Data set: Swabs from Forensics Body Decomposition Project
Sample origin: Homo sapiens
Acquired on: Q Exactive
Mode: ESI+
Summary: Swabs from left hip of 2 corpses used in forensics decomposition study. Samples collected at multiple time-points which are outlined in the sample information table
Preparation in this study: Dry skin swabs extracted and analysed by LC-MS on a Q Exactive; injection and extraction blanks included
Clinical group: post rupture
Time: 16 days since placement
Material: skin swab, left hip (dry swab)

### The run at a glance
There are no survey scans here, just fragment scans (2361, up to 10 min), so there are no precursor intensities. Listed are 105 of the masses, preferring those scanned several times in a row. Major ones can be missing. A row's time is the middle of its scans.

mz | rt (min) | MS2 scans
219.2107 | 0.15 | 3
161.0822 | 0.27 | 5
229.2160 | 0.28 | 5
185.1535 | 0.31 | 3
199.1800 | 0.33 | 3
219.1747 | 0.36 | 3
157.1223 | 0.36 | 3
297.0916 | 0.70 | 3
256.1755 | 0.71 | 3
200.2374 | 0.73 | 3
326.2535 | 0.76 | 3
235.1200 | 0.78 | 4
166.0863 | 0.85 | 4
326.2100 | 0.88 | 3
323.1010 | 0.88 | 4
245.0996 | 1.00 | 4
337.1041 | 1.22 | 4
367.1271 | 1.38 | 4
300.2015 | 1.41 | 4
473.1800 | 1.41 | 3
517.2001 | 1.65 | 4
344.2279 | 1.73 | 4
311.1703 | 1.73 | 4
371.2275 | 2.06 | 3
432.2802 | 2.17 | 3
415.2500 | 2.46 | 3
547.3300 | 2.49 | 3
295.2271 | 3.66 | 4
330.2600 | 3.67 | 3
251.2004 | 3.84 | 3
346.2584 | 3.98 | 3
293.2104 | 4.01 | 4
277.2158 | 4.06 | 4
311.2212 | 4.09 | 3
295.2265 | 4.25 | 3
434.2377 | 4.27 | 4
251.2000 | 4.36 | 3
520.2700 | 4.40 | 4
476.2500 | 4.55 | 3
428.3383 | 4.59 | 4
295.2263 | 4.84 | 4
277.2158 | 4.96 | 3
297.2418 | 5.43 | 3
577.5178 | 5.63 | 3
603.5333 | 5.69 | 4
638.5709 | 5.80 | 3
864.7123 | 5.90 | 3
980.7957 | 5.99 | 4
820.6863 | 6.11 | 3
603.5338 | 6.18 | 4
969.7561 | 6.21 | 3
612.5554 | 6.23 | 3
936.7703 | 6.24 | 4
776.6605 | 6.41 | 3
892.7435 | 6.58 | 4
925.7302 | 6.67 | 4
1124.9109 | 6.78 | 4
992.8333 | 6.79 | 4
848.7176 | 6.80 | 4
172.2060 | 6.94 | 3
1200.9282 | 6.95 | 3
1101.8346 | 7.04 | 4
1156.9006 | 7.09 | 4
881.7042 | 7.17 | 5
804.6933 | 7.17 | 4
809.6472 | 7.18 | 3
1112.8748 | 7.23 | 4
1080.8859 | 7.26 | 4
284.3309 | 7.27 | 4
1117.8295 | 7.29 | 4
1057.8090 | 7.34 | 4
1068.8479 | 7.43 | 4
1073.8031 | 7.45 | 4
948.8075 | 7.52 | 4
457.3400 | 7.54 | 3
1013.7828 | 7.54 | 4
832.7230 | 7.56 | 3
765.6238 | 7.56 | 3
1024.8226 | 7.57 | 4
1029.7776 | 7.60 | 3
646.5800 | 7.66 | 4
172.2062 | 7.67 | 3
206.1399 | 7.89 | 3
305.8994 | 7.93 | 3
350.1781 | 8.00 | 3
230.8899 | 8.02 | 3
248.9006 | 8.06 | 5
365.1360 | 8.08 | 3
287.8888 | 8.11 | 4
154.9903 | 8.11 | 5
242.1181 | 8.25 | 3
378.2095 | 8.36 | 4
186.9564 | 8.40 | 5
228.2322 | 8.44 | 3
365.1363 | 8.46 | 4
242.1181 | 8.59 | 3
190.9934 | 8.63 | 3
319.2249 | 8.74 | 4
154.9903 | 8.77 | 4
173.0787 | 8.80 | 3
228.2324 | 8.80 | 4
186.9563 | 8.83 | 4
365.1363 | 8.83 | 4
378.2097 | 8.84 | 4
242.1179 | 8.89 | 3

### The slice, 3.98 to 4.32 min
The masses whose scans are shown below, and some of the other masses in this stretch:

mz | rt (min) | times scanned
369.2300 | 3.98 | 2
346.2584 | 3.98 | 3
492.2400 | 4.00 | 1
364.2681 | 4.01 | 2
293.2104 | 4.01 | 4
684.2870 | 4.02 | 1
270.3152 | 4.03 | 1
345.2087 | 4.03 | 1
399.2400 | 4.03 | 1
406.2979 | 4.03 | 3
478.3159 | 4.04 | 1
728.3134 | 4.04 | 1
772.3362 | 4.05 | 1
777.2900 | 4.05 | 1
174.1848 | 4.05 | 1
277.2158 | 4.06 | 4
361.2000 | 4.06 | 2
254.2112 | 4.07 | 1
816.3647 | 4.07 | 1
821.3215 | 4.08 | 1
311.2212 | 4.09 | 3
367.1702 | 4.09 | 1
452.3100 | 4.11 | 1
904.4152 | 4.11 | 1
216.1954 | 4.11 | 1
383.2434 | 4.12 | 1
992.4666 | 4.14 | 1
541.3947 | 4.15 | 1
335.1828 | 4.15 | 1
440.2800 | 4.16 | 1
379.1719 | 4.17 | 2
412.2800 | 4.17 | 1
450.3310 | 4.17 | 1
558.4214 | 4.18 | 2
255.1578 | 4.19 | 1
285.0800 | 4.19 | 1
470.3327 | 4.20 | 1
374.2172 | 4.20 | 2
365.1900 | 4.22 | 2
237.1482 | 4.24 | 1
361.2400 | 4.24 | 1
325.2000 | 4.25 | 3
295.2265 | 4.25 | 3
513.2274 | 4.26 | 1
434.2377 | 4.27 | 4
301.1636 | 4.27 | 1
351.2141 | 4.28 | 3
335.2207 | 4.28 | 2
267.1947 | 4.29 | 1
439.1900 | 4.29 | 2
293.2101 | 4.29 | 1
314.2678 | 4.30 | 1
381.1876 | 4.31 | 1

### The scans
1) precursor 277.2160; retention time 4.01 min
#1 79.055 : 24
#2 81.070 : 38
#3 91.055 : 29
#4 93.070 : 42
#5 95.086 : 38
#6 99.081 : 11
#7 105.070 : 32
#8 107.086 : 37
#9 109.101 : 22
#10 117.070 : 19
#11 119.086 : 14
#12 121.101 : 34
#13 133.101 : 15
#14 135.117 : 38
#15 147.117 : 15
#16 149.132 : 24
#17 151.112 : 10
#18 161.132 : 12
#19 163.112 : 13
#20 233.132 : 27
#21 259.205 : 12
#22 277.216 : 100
Losses from the precursor: H2O to 259.205. Fragments with one fitting formula: 161.132 C12H17+, 149.132 C11H17+, 147.117 C11H15+, 135.117 C10H15+, 121.101 C9H13+, 119.086 C9H11+, 117.070 C9H9+, 109.101 C8H13+, 107.086 C8H11+, 105.070 C8H9+, 99.081 C6H11O+, 95.086 C7H11+, 93.070 C7H9+, 91.055 C7H7+, 81.070 C6H9+, 79.055 C6H7+. Commonly read as 91.055 (benzyl or tropylium), though other structures fit.

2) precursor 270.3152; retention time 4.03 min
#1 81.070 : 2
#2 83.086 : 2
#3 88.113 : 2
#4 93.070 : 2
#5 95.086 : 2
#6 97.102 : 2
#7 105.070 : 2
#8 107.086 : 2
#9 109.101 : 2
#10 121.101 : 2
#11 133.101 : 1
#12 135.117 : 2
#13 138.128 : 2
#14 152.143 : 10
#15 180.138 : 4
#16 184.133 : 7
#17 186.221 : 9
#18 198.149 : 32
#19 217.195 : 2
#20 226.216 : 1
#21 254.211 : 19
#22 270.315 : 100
Best ion formula, uncertain: C18H40N+.

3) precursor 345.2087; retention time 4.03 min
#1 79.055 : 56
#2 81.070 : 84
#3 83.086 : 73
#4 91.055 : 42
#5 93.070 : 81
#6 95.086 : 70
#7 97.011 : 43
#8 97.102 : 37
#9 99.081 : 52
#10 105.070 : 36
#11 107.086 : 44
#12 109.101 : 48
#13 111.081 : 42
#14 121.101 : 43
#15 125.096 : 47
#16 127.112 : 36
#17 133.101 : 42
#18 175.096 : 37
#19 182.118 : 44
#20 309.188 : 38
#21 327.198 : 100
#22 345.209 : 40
Losses from the precursor: H2O to 327.198, 2 H2O to 309.188. Fragments with one fitting formula: 121.101 C9H13+, 109.101 C8H13+, 107.086 C8H11+, 105.070 C8H9+, 99.081 C6H11O+, 97.102 C7H13+, 95.086 C7H11+, 93.070 C7H9+, 91.055 C7H7+, 83.086 C6H11+, 81.070 C6H9+, 79.055 C6H7+. Commonly read as 91.055 (benzyl or tropylium), though other structures fit.

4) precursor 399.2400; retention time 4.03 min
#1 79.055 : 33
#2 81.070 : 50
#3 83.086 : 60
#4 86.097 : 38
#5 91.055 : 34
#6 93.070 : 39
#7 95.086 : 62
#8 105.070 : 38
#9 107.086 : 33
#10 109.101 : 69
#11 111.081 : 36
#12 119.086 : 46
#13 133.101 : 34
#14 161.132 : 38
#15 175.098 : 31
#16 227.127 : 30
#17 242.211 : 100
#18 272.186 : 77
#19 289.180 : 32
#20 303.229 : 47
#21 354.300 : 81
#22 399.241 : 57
Fragments with one fitting formula: 161.132 C12H17+, 119.086 C9H11+, 109.101 C8H13+, 107.086 C8H11+, 105.070 C8H9+, 95.086 C7H11+, 93.070 C7H9+, 91.055 C7H7+, 86.097 C5H12N+, 83.086 C6H11+, 81.070 C6H9+, 79.055 C6H7+. Commonly read as 91.055 (benzyl or tropylium), 86.097 (leucine or isoleucine immonium), though other structures fit.

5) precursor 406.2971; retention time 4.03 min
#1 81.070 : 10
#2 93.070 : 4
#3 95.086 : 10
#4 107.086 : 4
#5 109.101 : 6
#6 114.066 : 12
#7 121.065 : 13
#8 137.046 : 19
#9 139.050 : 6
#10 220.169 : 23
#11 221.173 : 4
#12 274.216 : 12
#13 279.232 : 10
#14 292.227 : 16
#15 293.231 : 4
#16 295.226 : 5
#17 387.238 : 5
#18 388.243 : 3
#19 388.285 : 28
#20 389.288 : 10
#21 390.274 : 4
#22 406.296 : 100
Best ion formula, uncertain: C24H40NO4+. A better scan would help confirm this. (p = 0.68).
Peak assignments: m/z 81.070 C6H9+; m/z 93.070 C7H9+; m/z 95.086 C7H11+; m/z 107.086 C8H11+; m/z 109.101 C8H13+; m/z 121.065 C8H9O+; m/z 220.169 C14H22NO+; m/z 274.216 C18H28NO+; m/z 279.232 C18H31O2+; m/z 292.227 C18H30NO2+; m/z 295.226 C18H31O3+; m/z 388.285 C24H38NO3+ (H2O lost); m/z 406.296 C24H40NO4+ (precursor)

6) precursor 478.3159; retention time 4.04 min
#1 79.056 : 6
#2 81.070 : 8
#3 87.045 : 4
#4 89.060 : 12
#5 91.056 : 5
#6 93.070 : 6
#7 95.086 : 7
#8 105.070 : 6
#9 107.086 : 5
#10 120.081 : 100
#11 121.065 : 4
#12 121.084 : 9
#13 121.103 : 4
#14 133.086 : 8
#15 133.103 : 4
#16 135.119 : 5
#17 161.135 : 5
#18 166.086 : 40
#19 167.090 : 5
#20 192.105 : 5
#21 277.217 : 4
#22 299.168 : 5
C27H44NO6+; most likely C27H43NO6 as [M+H]+. No structure assigned. (p = 0.77).
Peak assignments: m/z 81.070 C6H9+; m/z 93.070 C7H9+; m/z 95.086 C7H11+; m/z 105.070 C8H9+; m/z 107.086 C8H11+; m/z 120.081 C8H10N+; m/z 121.065 C8H9O+; m/z 166.086 C9H12NO2+; m/z 277.217 C18H29O2+

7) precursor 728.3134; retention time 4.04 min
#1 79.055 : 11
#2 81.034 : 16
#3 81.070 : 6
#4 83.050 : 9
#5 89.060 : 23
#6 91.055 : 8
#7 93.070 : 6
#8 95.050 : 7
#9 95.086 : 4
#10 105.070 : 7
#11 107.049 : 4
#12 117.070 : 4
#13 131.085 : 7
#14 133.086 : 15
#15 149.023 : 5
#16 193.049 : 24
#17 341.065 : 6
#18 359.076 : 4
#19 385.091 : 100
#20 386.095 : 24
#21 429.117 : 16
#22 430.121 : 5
C34H50NO16+; most likely C34H46O16 as [M+NH4]+. No structure assigned. (p = 0.83).
Possible structures for C34H46O16 [M+NH4]+ (probability): 0.10 O=C(OCCOCCOCCOCCO)c1ccc(C(=O)OCCOC(=O)c2ccc(C(=O)OCCOCCOCCOCCO)cc2)cc1 (in silico); 0.03 O=C(OCCOCCOCCOCCO)c1cccc(C(=O)OCCOC(=O)c2cccc(C(=O)OCCOCCOCCOCCO)c2)c1 (in silico); 0.87 something else
Peak assignments: m/z 79.055 C6H7+; m/z 81.034 C5H5O+; m/z 81.070 C6H9+; m/z 83.050 C5H7O+; m/z 89.060 C4H9O2+; m/z 91.055 C7H7+; m/z 93.070 C7H9+; m/z 95.050 C6H7O+; m/z 95.086 C7H11+; m/z 105.070 C8H9+; m/z 107.049 C7H7O+; m/z 117.070 C9H9+; m/z 131.085 C10H11+; m/z 149.023 C8H5O3+; m/z 193.049 C10H9O4+; m/z 341.065 C18H13O7+; m/z 359.076 C18H15O8+; m/z 385.091 C20H17O8+

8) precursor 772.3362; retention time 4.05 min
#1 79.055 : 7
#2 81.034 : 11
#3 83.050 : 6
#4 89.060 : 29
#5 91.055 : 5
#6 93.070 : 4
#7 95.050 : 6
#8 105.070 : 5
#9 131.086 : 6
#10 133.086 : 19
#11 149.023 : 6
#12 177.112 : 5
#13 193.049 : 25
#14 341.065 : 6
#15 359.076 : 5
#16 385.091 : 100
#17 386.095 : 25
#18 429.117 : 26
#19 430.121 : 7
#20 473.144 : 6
Best ion formula, uncertain: C36H54NO17+. (p = 0.59).
Possible structures for C36H50O17 [M+NH4]+ (probability): 0.10 O=C(OCCOCCOCCOCCO)c1ccc(C(=O)OCCOCCOC(=O)c2ccc(C(=O)OCCOCCOCCOCCO)cc2)cc1 (in silico); 0.90 something else
Peak assignments: m/z 79.055 C6H7+; m/z 81.034 C5H5O+; m/z 83.050 C5H7O+; m/z 89.060 C4H9O2+; m/z 91.055 C7H7+; m/z 93.070 C7H9+; m/z 95.050 C6H7O+; m/z 105.070 C8H9+; m/z 131.086 C10H11+; m/z 149.023 C8H5O3+; m/z 177.112 C8H17O4+; m/z 193.049 C10H9O4+; m/z 341.065 C18H13O7+; m/z 359.076 C18H15O8+; m/z 385.091 C20H17O8+

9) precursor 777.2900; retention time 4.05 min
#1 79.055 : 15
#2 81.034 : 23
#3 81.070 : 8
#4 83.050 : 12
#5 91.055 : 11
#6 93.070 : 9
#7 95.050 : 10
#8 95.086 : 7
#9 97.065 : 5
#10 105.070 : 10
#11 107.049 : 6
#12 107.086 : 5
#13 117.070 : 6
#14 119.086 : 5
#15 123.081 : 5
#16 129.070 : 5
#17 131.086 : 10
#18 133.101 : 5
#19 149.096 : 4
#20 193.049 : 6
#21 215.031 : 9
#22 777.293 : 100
Fragments with one fitting formula: 131.086 C10H11+, 129.070 C10H9+, 119.086 C9H11+, 117.070 C9H9+, 107.086 C8H11+, 105.070 C8H9+, 97.065 C6H9O+, 95.086 C7H11+, 95.050 C6H7O+, 93.070 C7H9+, 91.055 C7H7+, 83.050 C5H7O+, 81.070 C6H9+, 81.034 C5H5O+, 79.055 C6H7+. Commonly read as 91.055 (benzyl or tropylium), though other structures fit.

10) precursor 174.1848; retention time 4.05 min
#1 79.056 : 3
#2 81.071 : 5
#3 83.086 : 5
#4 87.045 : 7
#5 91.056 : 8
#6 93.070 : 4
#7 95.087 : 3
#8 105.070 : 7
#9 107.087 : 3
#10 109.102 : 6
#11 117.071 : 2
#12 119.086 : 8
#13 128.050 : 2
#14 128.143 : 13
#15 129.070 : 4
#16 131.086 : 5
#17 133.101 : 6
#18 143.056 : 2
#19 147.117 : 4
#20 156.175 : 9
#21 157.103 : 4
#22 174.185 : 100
The ion is C10H24NO+. Possibly formed in the source.

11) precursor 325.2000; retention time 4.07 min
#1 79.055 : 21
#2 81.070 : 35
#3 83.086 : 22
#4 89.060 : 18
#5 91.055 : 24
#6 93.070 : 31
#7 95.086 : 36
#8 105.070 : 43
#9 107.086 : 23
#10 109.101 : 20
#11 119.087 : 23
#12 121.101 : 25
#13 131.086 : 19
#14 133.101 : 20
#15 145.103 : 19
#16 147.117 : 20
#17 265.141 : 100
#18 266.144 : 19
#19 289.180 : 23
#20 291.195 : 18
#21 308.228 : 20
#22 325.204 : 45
Losses from the precursor: 2 H2O to 289.180. Fragments with one fitting formula: 147.117 C11H15+, 131.086 C10H11+, 121.101 C9H13+, 109.101 C8H13+, 107.086 C8H11+, 105.070 C8H9+, 95.086 C7H11+, 93.070 C7H9+, 91.055 C7H7+, 89.060 C4H9O2+, 83.086 C6H11+, 81.070 C6H9+, 79.055 C6H7+. Commonly read as 91.055 (benzyl or tropylium), 89.060 (polyethylene glycol unit), though other structures fit.

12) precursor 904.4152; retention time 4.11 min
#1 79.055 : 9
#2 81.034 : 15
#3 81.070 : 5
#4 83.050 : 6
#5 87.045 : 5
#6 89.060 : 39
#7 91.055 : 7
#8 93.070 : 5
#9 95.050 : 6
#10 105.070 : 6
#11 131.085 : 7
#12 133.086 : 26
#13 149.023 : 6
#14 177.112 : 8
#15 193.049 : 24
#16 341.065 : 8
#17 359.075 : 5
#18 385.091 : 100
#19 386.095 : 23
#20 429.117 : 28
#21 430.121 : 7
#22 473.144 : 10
Best ion formula, uncertain: C42H66NO20+. (p = 0.68).
Peak assignments: m/z 79.055 C6H7+; m/z 81.034 C5H5O+; m/z 81.070 C6H9+; m/z 83.050 C5H7O+; m/z 87.045 C4H7O2+; m/z 89.060 C4H9O2+; m/z 91.055 C7H7+; m/z 93.070 C7H9+; m/z 95.050 C6H7O+; m/z 105.070 C8H9+; m/z 131.085 C10H11+; m/z 149.023 C8H5O3+; m/z 177.112 C8H17O4+; m/z 193.049 C10H9O4+; m/z 341.065 C18H13O7+; m/z 359.075 C18H15O8+; m/z 385.091 C20H17O8+; m/z 429.117 C22H21O9+; m/z 473.144 C24H25O10+

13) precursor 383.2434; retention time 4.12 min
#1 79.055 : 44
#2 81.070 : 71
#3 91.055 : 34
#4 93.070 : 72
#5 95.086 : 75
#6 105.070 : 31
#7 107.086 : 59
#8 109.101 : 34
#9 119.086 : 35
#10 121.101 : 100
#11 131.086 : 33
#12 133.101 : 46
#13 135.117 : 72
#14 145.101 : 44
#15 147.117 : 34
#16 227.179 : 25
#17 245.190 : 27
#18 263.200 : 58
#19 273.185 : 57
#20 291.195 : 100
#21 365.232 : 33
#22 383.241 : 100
Tentatively the lipid MG 18:3;O3 (C21H36O7, [M+H-H2O]+). (p = 0.51).
Peak assignments: m/z 79.055 C6H7+; m/z 81.070 C6H9+; m/z 91.055 C7H7+; m/z 93.070 C7H9+; m/z 95.086 C7H11+; m/z 105.070 C8H9+; m/z 107.086 C8H11+; m/z 109.101 C8H13+; m/z 119.086 C9H11+; m/z 121.101 C9H13+; m/z 131.086 C10H11+; m/z 135.117 C10H15+; m/z 145.101 C11H13+; m/z 147.117 C11H15+; m/z 245.190 C17H25O+; m/z 263.200 C17H27O2+; m/z 273.185 C18H25O2+; m/z 291.195 C18H27O3+ (C3H8O3 lost); m/z 365.232 C21H33O5+ (H2O lost); m/z 383.241 C21H35O6+ (precursor)

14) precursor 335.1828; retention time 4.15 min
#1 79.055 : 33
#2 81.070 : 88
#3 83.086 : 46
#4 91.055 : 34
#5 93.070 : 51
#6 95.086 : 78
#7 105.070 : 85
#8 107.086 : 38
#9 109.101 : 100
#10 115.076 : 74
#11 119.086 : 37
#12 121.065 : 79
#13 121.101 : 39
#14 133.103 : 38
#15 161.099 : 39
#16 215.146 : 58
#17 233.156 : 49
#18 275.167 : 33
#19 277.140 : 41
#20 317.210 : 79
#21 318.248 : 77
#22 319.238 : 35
Fragments with one fitting formula: 121.101 C9H13+, 119.086 C9H11+, 109.101 C8H13+, 107.086 C8H11+, 105.070 C8H9+, 95.086 C7H11+, 93.070 C7H9+, 91.055 C7H7+, 83.086 C6H11+, 81.070 C6H9+, 79.055 C6H7+. Commonly read as 91.055 (benzyl or tropylium), though other structures fit.

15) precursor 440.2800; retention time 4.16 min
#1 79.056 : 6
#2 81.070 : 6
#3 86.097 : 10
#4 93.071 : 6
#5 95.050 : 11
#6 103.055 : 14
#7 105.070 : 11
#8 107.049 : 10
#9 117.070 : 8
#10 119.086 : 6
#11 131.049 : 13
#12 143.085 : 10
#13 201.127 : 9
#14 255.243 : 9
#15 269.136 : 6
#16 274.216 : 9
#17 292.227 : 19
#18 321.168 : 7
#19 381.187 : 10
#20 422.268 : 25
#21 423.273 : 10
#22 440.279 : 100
Best ion formula, uncertain: C27H38NO4+. (p = 0.55).
Peak assignments: m/z 81.070 C6H9+; m/z 86.097 C5H12N+; m/z 95.050 C6H7O+; m/z 103.055 C8H7+; m/z 105.070 C8H9+; m/z 107.049 C7H7O+; m/z 117.070 C9H9+; m/z 119.086 C9H11+; m/z 131.049 C9H7O+; m/z 143.085 C11H11+; m/z 201.127 C14H17O+; m/z 274.216 C18H28NO+; m/z 292.227 C18H30NO2+; m/z 422.268 C27H36NO3+ (H2O lost); m/z 440.279 C27H38NO4+ (precursor)

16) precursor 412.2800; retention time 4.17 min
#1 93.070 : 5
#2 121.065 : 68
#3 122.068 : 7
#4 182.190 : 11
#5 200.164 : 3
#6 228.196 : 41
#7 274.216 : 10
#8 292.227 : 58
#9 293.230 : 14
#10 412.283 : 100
Ranked ion formulas (unconfirmed): C21H38N3O5+, score 0.55. Top candidate: [M+H]+ of C21H37N3O5. Assuming C21H38N3O5+: assigned product ions: 292.227 C18H30NO2+, 274.216 C18H28NO+, 228.196 C13H26NO2+, 200.164 C11H22NO2+, 182.190 C12H24N+, 121.065 C8H9O+, 93.070 C7H9+.

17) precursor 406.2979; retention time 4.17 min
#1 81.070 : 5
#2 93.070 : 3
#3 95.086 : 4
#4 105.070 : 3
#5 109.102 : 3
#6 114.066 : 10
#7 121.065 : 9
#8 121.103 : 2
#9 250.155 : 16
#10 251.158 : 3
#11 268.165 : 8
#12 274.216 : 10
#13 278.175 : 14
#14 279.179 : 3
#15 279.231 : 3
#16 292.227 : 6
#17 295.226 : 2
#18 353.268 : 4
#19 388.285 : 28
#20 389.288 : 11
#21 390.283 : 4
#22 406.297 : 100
Fragments with one fitting formula: 109.102 C8H13+, 105.070 C8H9+, 95.086 C7H11+, 93.070 C7H9+, 81.070 C6H9+.

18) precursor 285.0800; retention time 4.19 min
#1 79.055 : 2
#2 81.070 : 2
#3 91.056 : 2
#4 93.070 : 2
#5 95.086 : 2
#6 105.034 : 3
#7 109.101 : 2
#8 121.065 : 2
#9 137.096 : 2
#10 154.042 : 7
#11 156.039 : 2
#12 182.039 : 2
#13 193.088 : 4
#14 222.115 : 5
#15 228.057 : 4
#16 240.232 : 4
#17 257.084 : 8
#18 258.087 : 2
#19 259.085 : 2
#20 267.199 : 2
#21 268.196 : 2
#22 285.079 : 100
C16H14ClN2O+; most likely C16H13ClN2O as [M+H]+. No structure assigned. (p = 0.75).
Peak assignments: m/z 79.055 C6H7+; m/z 81.070 C6H9+; m/z 93.070 C7H9+; m/z 105.034 C7H5O+; m/z 121.065 C8H9O+; m/z 154.042 C8H9ClN+; m/z 193.088 C14H11N+•; m/z 222.115 C15H14N2+•; m/z 228.057 C14H11ClN+ (C2H3NO lost); m/z 257.084 C15H14ClN2+ (CO lost); m/z 285.079 C16H14ClN2O+ (precursor)

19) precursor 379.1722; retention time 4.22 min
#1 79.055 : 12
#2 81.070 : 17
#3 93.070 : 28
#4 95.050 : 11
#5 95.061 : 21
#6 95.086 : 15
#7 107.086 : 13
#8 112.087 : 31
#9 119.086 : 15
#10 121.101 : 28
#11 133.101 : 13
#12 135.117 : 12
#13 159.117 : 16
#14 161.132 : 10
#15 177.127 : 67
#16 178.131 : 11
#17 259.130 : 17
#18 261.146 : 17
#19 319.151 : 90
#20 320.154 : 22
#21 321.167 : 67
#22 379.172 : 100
C18H28NaO7+; most likely C18H28O7 as [M+Na]+. No structure assigned. A better scan would help confirm this. (p = 0.92).
Peak assignments: m/z 79.055 C6H7+; m/z 81.070 C6H9+; m/z 93.070 C7H9+; m/z 95.050 C6H7O+; m/z 95.086 C7H11+; m/z 107.086 C8H11+; m/z 119.086 C9H11+; m/z 121.101 C9H13+; m/z 135.117 C10H15+; m/z 159.117 C12H15+; m/z 161.132 C12H17+; m/z 177.127 C12H17O+; m/z 259.130 C14H20NaO3+; m/z 261.146 C14H22NaO3+; m/z 319.151 C16H24NaO5+ (C2H4O2 lost); m/z 321.167 C16H26NaO5+ (C2H2O2 lost); m/z 379.172 C18H28NaO7+ (precursor)

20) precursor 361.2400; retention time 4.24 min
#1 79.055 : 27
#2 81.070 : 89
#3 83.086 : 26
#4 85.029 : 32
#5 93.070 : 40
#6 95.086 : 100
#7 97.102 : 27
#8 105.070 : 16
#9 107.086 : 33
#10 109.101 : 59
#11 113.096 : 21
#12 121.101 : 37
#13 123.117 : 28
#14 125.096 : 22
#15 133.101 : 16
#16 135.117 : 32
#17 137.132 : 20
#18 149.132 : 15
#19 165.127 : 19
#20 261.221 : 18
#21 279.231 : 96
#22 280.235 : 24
Best ion formula, uncertain: C22H33O4+. (p = 0.77).
Peak assignments: m/z 79.055 C6H7+; m/z 81.070 C6H9+; m/z 83.086 C6H11+; m/z 85.029 C4H5O2+; m/z 93.070 C7H9+; m/z 95.086 C7H11+; m/z 97.102 C7H13+; m/z 105.070 C8H9+; m/z 107.086 C8H11+; m/z 109.101 C8H13+; m/z 113.096 C7H13O+; m/z 121.101 C9H13+; m/z 123.117 C9H15+; m/z 125.096 C8H13O+; m/z 135.117 C10H15+; m/z 137.132 C10H17+; m/z 149.132 C11H17+; m/z 165.127 C11H17O+; m/z 261.221 C18H29O+; m/z 279.231 C18H31O2+ (C4H2O2 lost)

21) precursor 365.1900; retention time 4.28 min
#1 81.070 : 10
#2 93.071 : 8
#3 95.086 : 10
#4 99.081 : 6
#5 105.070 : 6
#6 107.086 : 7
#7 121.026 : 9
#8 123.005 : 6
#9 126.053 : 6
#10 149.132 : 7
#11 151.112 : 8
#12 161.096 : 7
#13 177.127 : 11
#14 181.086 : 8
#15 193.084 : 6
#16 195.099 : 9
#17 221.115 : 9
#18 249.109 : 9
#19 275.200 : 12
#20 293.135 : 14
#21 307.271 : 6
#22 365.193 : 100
Fragments with one fitting formula: 149.132 C11H17+, 107.086 C8H11+, 105.070 C8H9+, 99.081 C6H11O+, 95.086 C7H11+, 81.070 C6H9+.

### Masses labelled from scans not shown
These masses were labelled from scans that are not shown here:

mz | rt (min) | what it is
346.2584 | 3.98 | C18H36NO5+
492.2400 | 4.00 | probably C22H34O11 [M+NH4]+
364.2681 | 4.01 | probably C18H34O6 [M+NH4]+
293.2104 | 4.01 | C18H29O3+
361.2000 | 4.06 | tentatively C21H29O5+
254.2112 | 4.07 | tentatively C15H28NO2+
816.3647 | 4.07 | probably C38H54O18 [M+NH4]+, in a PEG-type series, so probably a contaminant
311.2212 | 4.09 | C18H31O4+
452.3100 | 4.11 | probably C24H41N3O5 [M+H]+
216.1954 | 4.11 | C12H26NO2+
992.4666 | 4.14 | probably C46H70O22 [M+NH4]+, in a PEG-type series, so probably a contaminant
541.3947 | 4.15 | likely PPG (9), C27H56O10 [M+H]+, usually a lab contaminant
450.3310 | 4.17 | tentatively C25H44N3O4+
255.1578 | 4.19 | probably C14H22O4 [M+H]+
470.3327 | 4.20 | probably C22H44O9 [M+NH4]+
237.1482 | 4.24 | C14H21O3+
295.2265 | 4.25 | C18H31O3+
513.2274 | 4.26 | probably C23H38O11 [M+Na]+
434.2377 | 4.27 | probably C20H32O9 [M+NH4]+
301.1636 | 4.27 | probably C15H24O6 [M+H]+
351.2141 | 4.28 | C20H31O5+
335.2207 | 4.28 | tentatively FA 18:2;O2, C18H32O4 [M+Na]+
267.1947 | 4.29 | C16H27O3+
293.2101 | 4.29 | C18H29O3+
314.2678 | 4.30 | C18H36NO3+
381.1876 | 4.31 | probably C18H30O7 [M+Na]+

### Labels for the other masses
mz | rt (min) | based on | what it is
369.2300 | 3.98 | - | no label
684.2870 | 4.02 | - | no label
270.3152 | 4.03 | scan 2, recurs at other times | tentatively C18H40N+ (perhaps background, or a peak's tail)
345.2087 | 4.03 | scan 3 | no label
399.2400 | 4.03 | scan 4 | no label
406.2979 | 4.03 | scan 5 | tentatively C24H40NO4+
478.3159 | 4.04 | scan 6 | probably C27H43NO6 [M+H]+
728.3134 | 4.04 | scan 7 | probably C34H46O16 [M+NH4]+
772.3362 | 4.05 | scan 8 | tentatively C36H54NO17+, in a PEG-type series, so probably a contaminant
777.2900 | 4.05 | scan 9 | no label
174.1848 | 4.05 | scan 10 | probably C10H24NO+
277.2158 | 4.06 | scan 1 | no label
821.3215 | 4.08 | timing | probably [M+Na]+ of the molecule that gives 816.3647 (C38H54O18), in a PEG-type series, so probably a contaminant
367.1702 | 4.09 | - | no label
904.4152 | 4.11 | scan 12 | tentatively C42H66NO20+, in a PEG-type series, so probably a contaminant
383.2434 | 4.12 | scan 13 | tentatively MG 18:3;O3, C21H36O7 [M+H-H2O]+
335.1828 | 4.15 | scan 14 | no label
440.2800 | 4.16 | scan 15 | tentatively C27H38NO4+
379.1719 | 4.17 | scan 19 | probably C18H28O7 [M+Na]+
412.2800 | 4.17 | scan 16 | no label
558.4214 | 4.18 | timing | probably [M+NH4]+ of the molecule that gives 541.3947 (likely PPG (9)), usually a lab contaminant
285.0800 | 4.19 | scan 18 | probably C16H13ClN2O [M+H]+
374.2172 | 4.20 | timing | probably [M+NH4]+ of the molecule that gives 379.1719 (C18H28O7)
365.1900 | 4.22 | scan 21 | no label
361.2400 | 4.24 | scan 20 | tentatively C22H33O4+
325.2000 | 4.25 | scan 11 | no label
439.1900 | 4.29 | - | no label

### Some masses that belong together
- At 4.07 min, 2 masses probably come from one molecule, C38H54O18, in a PEG-type series, so probably a contaminant: 816.3647 [M+NH4]+ and 821.3215 [M+Na]+.
- At 4.15 min, 2 masses probably come from one molecule, likely PPG (9) (C27H56O10), usually a lab contaminant: 541.3947 [M+H]+ and 558.4214 [M+NH4]+.
- At 4.17 min, 2 masses probably come from one molecule, C18H28O7: 379.1719 [M+Na]+ and 374.2172 [M+NH4]+.